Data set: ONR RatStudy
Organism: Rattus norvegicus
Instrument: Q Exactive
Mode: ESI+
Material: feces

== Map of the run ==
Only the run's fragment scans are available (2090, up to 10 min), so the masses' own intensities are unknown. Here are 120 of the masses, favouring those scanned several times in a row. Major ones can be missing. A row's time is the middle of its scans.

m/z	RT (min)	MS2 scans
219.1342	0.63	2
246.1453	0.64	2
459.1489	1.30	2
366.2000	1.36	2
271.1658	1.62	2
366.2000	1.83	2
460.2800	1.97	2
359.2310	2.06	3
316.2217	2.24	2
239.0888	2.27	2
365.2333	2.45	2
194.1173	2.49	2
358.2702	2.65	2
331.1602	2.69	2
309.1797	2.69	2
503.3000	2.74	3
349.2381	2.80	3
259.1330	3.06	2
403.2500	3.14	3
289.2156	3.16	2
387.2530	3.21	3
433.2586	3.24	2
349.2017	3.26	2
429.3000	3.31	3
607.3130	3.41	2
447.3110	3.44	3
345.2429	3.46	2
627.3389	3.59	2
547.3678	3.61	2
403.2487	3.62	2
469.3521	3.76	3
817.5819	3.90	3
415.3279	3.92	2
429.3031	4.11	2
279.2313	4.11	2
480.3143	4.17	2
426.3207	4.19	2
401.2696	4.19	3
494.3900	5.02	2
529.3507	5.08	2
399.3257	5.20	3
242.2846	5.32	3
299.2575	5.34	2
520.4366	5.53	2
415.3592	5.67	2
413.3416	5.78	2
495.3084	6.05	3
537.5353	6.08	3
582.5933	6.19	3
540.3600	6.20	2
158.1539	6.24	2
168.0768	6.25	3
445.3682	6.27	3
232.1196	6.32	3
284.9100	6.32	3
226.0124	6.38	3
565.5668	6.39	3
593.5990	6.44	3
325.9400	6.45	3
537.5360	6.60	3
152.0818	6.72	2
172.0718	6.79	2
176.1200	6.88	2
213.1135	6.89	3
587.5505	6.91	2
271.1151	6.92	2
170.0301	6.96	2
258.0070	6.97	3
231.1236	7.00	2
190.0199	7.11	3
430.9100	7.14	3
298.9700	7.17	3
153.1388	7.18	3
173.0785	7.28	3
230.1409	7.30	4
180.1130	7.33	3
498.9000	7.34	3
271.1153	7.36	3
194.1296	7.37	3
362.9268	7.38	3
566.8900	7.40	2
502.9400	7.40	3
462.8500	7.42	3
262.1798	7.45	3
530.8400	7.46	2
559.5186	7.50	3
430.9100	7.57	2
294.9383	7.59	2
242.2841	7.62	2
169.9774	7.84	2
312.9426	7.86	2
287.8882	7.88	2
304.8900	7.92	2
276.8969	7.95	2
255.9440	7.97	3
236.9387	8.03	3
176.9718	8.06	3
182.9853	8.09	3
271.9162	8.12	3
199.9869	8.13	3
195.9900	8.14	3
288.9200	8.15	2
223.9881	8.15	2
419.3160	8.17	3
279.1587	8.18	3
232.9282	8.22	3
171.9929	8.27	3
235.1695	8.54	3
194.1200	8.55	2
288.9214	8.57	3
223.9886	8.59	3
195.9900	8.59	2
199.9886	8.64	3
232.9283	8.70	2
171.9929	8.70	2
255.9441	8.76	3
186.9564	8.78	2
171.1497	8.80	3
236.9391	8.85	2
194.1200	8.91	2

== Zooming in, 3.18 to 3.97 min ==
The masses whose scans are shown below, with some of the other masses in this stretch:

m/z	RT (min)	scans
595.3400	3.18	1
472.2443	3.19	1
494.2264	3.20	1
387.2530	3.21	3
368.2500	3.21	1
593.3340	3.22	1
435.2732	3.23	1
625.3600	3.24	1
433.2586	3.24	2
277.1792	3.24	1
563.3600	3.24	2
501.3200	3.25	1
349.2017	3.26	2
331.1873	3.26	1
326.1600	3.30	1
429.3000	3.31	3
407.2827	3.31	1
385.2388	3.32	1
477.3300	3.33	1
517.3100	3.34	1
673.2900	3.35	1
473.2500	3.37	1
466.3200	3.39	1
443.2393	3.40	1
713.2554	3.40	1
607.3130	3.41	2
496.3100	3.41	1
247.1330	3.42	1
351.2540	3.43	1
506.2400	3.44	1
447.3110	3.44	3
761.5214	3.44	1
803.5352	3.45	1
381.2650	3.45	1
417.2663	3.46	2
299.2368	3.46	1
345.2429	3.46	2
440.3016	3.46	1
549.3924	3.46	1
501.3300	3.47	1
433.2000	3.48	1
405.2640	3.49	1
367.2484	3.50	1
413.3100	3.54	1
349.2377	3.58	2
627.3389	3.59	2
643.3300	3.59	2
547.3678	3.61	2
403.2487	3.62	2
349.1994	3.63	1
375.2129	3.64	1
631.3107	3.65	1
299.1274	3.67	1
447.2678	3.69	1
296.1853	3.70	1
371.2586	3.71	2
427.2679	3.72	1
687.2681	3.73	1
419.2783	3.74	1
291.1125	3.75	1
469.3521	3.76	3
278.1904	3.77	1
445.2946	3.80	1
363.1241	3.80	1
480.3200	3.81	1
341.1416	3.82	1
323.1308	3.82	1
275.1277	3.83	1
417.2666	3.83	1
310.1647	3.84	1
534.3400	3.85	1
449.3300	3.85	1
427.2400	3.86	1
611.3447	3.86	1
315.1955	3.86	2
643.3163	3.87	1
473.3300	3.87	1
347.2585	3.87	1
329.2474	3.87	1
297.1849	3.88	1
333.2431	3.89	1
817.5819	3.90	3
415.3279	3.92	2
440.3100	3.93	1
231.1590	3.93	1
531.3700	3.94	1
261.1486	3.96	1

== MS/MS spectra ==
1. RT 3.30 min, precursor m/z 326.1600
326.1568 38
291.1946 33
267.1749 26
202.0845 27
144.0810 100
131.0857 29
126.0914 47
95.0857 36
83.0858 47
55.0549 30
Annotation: Tentative composition C16H24NO6+.
Peak assignments:
- 326.1568 = C16H24NO6+ (precursor)
- 144.0810 = C10H10N+
- 131.0857 = C10H11+
- 126.0914 = C7H12NO+
- 95.0857 = C7H11+
- 83.0858 = C6H11+
- 55.0549 = C4H7+

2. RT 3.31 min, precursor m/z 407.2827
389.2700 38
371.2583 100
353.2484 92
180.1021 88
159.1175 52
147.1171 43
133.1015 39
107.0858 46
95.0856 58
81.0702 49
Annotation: Low-mass fragments fit 159.1175 C12H15+, 147.1171 C11H15+, 133.1015 C10H13+, 107.0858 C8H11+, 95.0856 C7H11+, 81.0702 C6H9+. No formula scored well. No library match.

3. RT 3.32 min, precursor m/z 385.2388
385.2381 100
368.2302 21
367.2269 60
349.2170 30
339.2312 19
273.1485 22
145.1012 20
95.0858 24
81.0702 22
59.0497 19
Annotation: Losses from the precursor: 2 H2O to 349.2170. Low-mass fragments fit 145.1012 C11H13+, 95.0858 C7H11+, 81.0702 C6H9+, 59.0497 C3H7O+. No formula scored well. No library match.

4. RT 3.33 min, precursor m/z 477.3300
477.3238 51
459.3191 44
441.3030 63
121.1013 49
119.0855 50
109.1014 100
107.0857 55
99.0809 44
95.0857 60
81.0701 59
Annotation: Losses from the precursor: H2O to 459.3191. Low-mass fragments fit 121.1013 C9H13+, 119.0855 C9H11+, 109.1014 C8H13+, 107.0857 C8H11+, 99.0809 C6H11O+, 95.0857 C7H11+, 81.0701 C6H9+. No formula scored well. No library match.

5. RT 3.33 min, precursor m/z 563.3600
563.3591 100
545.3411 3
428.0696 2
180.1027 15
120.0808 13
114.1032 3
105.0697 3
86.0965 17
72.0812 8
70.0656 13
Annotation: Low-mass fragments fit 120.0808 C8H10N+, 105.0697 C8H9+, 86.0965 C5H12N+, 72.0812 C4H10N+, 70.0656 C4H8N+. Often a marker: 120.0808 (phenylalanine immonium), 86.0965 (leucine or isoleucine immonium), 70.0656 (proline immonium); isomers are possible. No formula scored well. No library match.

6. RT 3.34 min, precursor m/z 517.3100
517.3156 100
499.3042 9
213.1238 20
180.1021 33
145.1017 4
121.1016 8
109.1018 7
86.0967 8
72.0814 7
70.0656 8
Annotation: Low-mass fragments fit 145.1017 C11H13+, 121.1016 C9H13+, 109.1018 C8H13+, 86.0967 C5H12N+, 72.0814 C4H10N+, 70.0656 C4H8N+. Often a marker: 86.0967 (leucine or isoleucine immonium), 70.0656 (proline immonium); isomers are possible. No formula scored well. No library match.

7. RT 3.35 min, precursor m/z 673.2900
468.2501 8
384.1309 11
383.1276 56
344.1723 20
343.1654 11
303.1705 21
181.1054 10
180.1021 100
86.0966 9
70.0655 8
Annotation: Low-mass fragments fit 86.0966 C5H12N+, 70.0655 C4H8N+. No formula scored well. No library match.

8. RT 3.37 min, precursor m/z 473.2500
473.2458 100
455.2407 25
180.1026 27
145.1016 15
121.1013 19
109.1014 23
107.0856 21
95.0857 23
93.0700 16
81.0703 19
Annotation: Losses from the precursor: H2O to 455.2407. Ranked ion formulas (unconfirmed): C22H37N2O9+ 0.78; C23H41N2O4S2+ 0.09. The first would be C22H36N2O9 as [M+H]+. If C22H37N2O9+: peaks explained: 455.2407 C22H35N2O8+, 180.1026 C10H14NO2+, 145.1016 C11H13+, 121.1013 C9H13+, 109.1014 C8H13+, 107.0856 C8H11+, 95.0857 C7H11+, 93.0700 C7H9+, 81.0703 C6H9+. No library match.

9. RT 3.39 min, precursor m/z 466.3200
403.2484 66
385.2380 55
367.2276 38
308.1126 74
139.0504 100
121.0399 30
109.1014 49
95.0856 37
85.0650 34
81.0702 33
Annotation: Low-mass fragments fit 139.0504 C6H7N2O2+, 109.1014 C8H13+, 95.0856 C7H11+, 85.0650 C5H9O+, 81.0702 C6H9+. No formula scored well. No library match.

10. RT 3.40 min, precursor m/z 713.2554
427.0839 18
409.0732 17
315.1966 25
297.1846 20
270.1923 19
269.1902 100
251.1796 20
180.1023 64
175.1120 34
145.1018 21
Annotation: Low-mass fragments fit 145.1018 C11H13+. No formula scored well. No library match.

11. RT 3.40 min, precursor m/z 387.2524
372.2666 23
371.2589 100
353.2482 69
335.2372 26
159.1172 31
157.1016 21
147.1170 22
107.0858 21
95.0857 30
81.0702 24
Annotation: Ion formula C24H35O4+; adduct and structure open. Likely class: Steroids and steroid derivatives.
Peak assignments:
- 159.1172 = C12H15+
- 157.1016 = C12H13+
- 147.1170 = C11H15+
- 107.0858 = C8H11+
- 95.0857 = C7H11+
- 81.0702 = C6H9+

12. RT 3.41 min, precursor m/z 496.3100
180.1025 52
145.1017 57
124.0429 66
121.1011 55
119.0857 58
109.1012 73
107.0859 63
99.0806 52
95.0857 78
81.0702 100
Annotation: Tentative composition C27H46NO5S+.
Peak assignments:
- 180.1025 = C10H14NO2+
- 145.1017 = C11H13+
- 124.0429 = C3H10NO2S+
- 121.1011 = C9H13+
- 119.0857 = C9H11+
- 109.1012 = C8H13+
- 107.0859 = C8H11+
- 99.0806 = C6H11O+
- 95.0857 = C7H11+
- 81.0702 = C6H9+

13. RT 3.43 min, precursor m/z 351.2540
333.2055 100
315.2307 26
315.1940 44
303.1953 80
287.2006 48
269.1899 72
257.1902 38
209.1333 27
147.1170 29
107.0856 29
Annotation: Tentative composition C21H35O4+.
Structure candidates for C21H34O4 [M+H]+, most likely first:
- 3alpha,20alpha,21-Trihydroxy-5beta-pregnane-11-one, CC12CC(=O)C3C(CCC4CC(O)CCC43C)C1CCC2C(O)CO, p=12%
- Pregnanetriolone, CC(O)C1(O)CCC2C3CCC4CC(O)CCC4(C)C3C(=O)CC21C, p=6%
- other, p=82%
Peak assignments:
- 315.2307 = C21H31O2+ (2 H2O lost)
- 303.1953 = C19H27O3+
- 287.2006 = C19H27O2+
- 269.1899 = C19H25O+
- 257.1902 = C18H25O+
- 147.1170 = C11H15+
- 107.0856 = C8H11+

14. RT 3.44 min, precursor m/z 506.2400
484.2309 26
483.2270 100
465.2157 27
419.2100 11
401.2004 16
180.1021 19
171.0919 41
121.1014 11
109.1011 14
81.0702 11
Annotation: Low-mass fragments fit 171.0919 C11H11N2+, 121.1014 C9H13+, 109.1011 C8H13+, 81.0702 C6H9+. No formula scored well. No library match.

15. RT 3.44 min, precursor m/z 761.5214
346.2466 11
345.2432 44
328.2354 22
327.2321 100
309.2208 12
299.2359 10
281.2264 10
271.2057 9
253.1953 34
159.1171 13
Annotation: Tentative composition C44H73O10+.
Peak assignments:
- 345.2432 = C22H33O3+
- 327.2321 = C22H31O2+
- 309.2208 = C22H29O+
- 299.2359 = C21H31O+
- 281.2264 = C21H29+
- 271.2057 = C19H27O+
- 253.1953 = C19H25+
- 159.1171 = C12H15+

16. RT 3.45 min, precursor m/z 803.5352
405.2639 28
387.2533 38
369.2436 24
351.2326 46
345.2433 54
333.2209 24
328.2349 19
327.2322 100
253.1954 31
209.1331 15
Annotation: No formula scored well. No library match.

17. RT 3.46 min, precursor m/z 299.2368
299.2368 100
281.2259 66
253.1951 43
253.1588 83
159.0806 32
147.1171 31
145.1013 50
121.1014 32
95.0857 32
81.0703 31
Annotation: Ion formula C21H31O+; adduct and structure open.
Peak assignments:
- 299.2368 = C21H31O+ (precursor)
- 281.2259 = C21H29+ (H2O lost)
- 253.1951 = C19H25+ (C2H6O lost)
- 159.0806 = C11H11O+
- 147.1171 = C11H15+
- 145.1013 = C11H13+
- 121.1014 = C9H13+
- 95.0857 = C7H11+
- 81.0703 = C6H9+

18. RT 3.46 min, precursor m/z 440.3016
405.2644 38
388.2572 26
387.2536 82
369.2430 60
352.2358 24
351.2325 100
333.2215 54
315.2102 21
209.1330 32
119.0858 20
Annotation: Likely formula C24H38O6 ([M+NH4]+, ion C24H42NO6+). Likely class: Steroids and steroid derivatives.
Structure candidates for C24H38O6 [M+NH4]+, most likely first:
- CC(CCC(=O)O)C1CCC2C3C(=O)C(O)C4CC(O)CCC4(C)C3CC(O)C12C, p=15%
- CC(CCC(=O)O)C1CCC2C3C(O)CC4CC(O)CCC4(C)C3C(=O)C(O)C12C, p=11%
- CC(CCC(=O)O)C1CCC2C3C(O)CC4CC(=O)C(O)CC4(C)C3CC(O)C12C, p=5%
- other, p=69%
Peak assignments:
- 405.2644 = C24H37O5+ (H2O + NH3 lost)
- 387.2536 = C24H35O4+ (2 H2O + NH3 lost)
- 369.2430 = C24H33O3+
- 351.2325 = C24H31O2+
- 209.1330 = C16H17+
- 119.0858 = C9H11+

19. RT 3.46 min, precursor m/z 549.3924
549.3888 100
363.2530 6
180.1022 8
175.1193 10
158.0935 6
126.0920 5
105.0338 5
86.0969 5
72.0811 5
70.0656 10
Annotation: Low-mass fragments fit 126.0920 C7H12NO+, 86.0969 C5H12N+, 72.0811 C4H10N+, 70.0656 C4H8N+. Often a marker: 86.0969 (leucine or isoleucine immonium), 70.0656 (proline immonium); isomers are possible. No formula scored well. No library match.

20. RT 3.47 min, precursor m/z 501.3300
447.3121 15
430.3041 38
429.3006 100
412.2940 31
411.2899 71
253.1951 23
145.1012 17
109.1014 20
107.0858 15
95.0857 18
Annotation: Low-mass fragments fit 145.1012 C11H13+, 109.1014 C8H13+, 107.0858 C8H11+, 95.0857 C7H11+. No formula scored well. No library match.

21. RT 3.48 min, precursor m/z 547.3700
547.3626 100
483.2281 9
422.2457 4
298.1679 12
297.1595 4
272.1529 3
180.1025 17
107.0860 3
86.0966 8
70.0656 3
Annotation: Low-mass fragments fit 107.0860 C8H11+, 86.0966 C5H12N+, 70.0656 C4H8N+. Often a marker: 86.0966 (leucine or isoleucine immonium), 70.0656 (proline immonium); isomers are possible. No formula scored well. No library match.

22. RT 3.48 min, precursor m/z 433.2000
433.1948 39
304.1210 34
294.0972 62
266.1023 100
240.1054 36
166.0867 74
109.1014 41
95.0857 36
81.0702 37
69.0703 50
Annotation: Low-mass fragments fit 109.1014 C8H13+, 95.0857 C7H11+, 81.0702 C6H9+, 69.0703 C5H9+. No formula scored well. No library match.

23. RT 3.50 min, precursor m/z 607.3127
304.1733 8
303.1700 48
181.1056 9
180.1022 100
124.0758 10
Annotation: Tentative composition C33H43N4O7+. Likely class: Tetrapyrroles and derivatives.
Peak assignments:
- 303.1700 = C17H23N2O3+
- 180.1022 = C10H14NO2+
- 124.0758 = C7H10NO+

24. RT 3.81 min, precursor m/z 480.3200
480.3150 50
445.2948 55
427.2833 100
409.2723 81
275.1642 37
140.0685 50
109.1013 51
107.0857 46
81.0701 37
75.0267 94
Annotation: Low-mass fragments fit 109.1013 C8H13+, 107.0857 C8H11+, 81.0701 C6H9+. No formula scored well. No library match.

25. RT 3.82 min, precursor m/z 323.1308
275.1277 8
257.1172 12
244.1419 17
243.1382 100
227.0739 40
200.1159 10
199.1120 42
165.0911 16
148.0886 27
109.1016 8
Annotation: Ranked ion formulas (unconfirmed): C17H23O4S+ 0.70. If C17H23O4S+: assigned product ions: 275.1277 C16H19O4+, 257.1172 C16H17O3+, 243.1382 C16H19O2+, 227.0739 C11H15O3S+, 199.1120 C14H15O+, 165.0911 C10H13O2+, 109.1016 C8H13+. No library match.

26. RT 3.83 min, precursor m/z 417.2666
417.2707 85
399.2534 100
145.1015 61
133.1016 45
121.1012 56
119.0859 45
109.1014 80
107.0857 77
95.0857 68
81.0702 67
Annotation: Low-mass fragments fit 145.1015 C11H13+, 133.1016 C10H13+, 121.1012 C9H13+, 119.0859 C9H11+, 109.1014 C8H13+, 107.0857 C8H11+, 95.0857 C7H11+, 81.0702 C6H9+. No formula scored well. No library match.

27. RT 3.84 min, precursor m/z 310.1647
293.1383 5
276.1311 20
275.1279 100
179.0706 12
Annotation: Tentative composition C16H24NO5+.
Peak assignments:
- 293.1383 = C16H21O5+ (NH3 lost)
- 275.1279 = C16H19O4+ (H2O + NH3 lost)
- 179.0706 = C10H11O3+

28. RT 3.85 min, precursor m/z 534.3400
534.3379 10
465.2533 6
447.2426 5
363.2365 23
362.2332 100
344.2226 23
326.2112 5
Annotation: Ranked ion formulas (unconfirmed): C30H48NO7+ 0.20. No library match.

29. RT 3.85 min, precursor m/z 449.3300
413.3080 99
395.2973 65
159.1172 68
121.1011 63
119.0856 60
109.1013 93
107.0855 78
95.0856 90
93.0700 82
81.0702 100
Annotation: Losses from the precursor: 2 H2O to 413.3080, 3 H2O to 395.2973. Low-mass fragments fit 159.1172 C12H15+, 121.1011 C9H13+, 119.0856 C9H11+, 109.1013 C8H13+, 107.0855 C8H11+, 95.0856 C7H11+, 93.0700 C7H9+, 81.0702 C6H9+. No formula scored well. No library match.

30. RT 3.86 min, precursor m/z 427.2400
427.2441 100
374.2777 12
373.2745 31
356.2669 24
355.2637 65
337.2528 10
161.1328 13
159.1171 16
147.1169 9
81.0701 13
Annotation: Low-mass fragments fit 161.1328 C12H17+, 159.1171 C12H15+, 147.1169 C11H15+, 81.0701 C6H9+. No formula scored well. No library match.

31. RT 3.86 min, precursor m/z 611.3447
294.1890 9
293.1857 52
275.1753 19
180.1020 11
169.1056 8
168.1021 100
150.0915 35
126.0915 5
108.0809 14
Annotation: Tentative composition C33H47N4O7+. Likely class: Tetrapyrroles and derivatives.
Peak assignments:
- 293.1857 = C16H25N2O3+
- 275.1753 = C16H23N2O2+
- 180.1020 = C10H14NO2+
- 168.1021 = C9H14NO2+
- 150.0915 = C9H12NO+
- 126.0915 = C7H12NO+
- 108.0809 = C7H10N+

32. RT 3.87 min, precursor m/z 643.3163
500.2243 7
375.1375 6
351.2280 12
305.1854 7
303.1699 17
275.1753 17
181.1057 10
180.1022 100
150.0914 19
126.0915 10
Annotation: Likely formula C33H46N4O7S ([M+H]+, ion C33H47N4O7S+). Likely class: Tetrapyrroles and derivatives.
Peak assignments:
- 375.1375 = C19H23N2O4S+
- 351.2280 = C19H31N2O4+
- 305.1854 = C17H25N2O3+
- 303.1699 = C17H23N2O3+
- 275.1753 = C16H23N2O2+
- 180.1022 = C10H14NO2+
- 150.0914 = C9H12NO+
- 126.0915 = C7H12NO+

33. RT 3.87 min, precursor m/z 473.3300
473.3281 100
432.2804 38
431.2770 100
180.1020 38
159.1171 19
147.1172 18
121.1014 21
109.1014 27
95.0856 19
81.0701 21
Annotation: Low-mass fragments fit 159.1171 C12H15+, 147.1172 C11H15+, 121.1014 C9H13+, 109.1014 C8H13+, 95.0856 C7H11+, 81.0701 C6H9+. No formula scored well. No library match.

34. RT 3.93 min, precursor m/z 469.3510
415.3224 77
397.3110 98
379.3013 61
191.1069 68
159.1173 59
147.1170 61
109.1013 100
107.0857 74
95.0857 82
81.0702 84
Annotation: Likely formula C27H48O6 ([M+H]+, ion C27H49O6+). Likely class: Steroids and steroid derivatives.
Peak assignments:
- 415.3224 = C27H43O3+ (3 H2O lost)
- 397.3110 = C27H41O2+
- 379.3013 = C27H39O+
- 191.1069 = C12H15O2+
- 159.1173 = C12H15+
- 147.1170 = C11H15+
- 109.1013 = C8H13+
- 107.0857 = C8H11+
- 95.0857 = C7H11+
- 81.0702 = C6H9+

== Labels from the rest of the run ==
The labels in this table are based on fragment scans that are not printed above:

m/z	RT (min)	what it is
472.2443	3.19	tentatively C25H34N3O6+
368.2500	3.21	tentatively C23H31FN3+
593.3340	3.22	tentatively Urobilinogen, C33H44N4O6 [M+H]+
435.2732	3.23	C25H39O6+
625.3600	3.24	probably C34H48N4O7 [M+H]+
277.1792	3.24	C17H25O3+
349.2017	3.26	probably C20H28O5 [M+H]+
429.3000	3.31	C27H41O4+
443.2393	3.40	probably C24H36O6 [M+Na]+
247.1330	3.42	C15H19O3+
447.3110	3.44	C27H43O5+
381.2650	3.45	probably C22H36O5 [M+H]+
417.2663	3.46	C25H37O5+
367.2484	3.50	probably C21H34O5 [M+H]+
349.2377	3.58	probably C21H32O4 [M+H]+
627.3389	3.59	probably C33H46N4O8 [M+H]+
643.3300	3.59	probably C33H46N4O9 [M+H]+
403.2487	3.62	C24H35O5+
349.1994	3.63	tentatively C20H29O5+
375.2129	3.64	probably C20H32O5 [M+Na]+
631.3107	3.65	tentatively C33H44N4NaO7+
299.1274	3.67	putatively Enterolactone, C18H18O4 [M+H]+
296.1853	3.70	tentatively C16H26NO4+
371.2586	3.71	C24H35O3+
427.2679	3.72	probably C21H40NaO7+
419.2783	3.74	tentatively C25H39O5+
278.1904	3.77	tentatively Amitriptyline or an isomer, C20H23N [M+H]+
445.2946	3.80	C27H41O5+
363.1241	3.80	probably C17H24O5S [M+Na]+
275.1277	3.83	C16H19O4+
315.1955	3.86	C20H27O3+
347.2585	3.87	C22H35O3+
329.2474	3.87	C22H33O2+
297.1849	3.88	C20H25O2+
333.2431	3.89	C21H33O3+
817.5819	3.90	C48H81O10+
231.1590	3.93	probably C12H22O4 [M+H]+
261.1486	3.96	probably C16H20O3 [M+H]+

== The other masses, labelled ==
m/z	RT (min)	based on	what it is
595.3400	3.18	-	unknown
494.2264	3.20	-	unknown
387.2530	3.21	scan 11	C24H35O4+
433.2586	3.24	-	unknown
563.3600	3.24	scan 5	unknown
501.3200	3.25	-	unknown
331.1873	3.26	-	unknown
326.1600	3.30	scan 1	tentatively C16H24NO6+
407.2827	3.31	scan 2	unknown
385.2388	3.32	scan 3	unknown
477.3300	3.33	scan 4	unknown
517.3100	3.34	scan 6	unknown
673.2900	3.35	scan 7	unknown
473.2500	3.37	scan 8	unknown
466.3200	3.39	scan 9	unknown
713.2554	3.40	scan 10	unknown
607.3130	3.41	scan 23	tentatively C33H43N4O7+
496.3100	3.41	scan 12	tentatively C27H46NO5S+
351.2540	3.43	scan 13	tentatively C21H35O4+
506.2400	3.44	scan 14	unknown
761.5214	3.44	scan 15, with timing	probably [2M+H]+ of the molecule that gives 381.2650 (C22H36O5)
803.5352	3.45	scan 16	unknown
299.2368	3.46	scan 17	C21H31O+
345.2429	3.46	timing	probably [M+H-2H2O]+ of the molecule that gives 381.2650 (C22H36O5)
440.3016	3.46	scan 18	probably C24H38O6 [M+NH4]+
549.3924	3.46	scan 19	unknown
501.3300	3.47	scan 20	unknown
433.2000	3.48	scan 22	unknown
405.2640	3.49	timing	probably [M+H-H2O]+ of the molecule that gives 440.3016 (C24H38O6)
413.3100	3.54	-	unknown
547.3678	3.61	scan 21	unknown
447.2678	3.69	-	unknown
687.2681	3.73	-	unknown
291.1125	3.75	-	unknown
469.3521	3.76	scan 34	probably C27H48O6 [M+H]+
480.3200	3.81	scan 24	unknown
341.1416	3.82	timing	probably [M+H]+ of the molecule that gives 363.1241 (C17H24O5S)
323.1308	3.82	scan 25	unknown
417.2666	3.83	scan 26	unknown
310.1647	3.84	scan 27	tentatively C16H24NO5+
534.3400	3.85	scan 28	unknown
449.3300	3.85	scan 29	unknown
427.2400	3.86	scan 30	unknown
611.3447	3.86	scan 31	tentatively C33H47N4O7+
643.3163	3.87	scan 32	probably C33H46N4O7S [M+H]+
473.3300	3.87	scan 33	unknown
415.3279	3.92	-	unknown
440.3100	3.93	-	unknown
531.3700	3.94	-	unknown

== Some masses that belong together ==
- At 3.45 min, 3 masses probably come from one molecule, C22H36O5: 381.2650 [M+H]+, 345.2429 [M+H-2H2O]+ and 761.5214 [2M+H]+.
- At 3.46 min, 2 masses probably come from one molecule, C24H38O6: 440.3016 [M+NH4]+ and 405.2640 [M+H-H2O]+.
- At 3.80 min, 2 masses probably come from one molecule, C17H24O5S: 363.1241 [M+Na]+ and 341.1416 [M+H]+.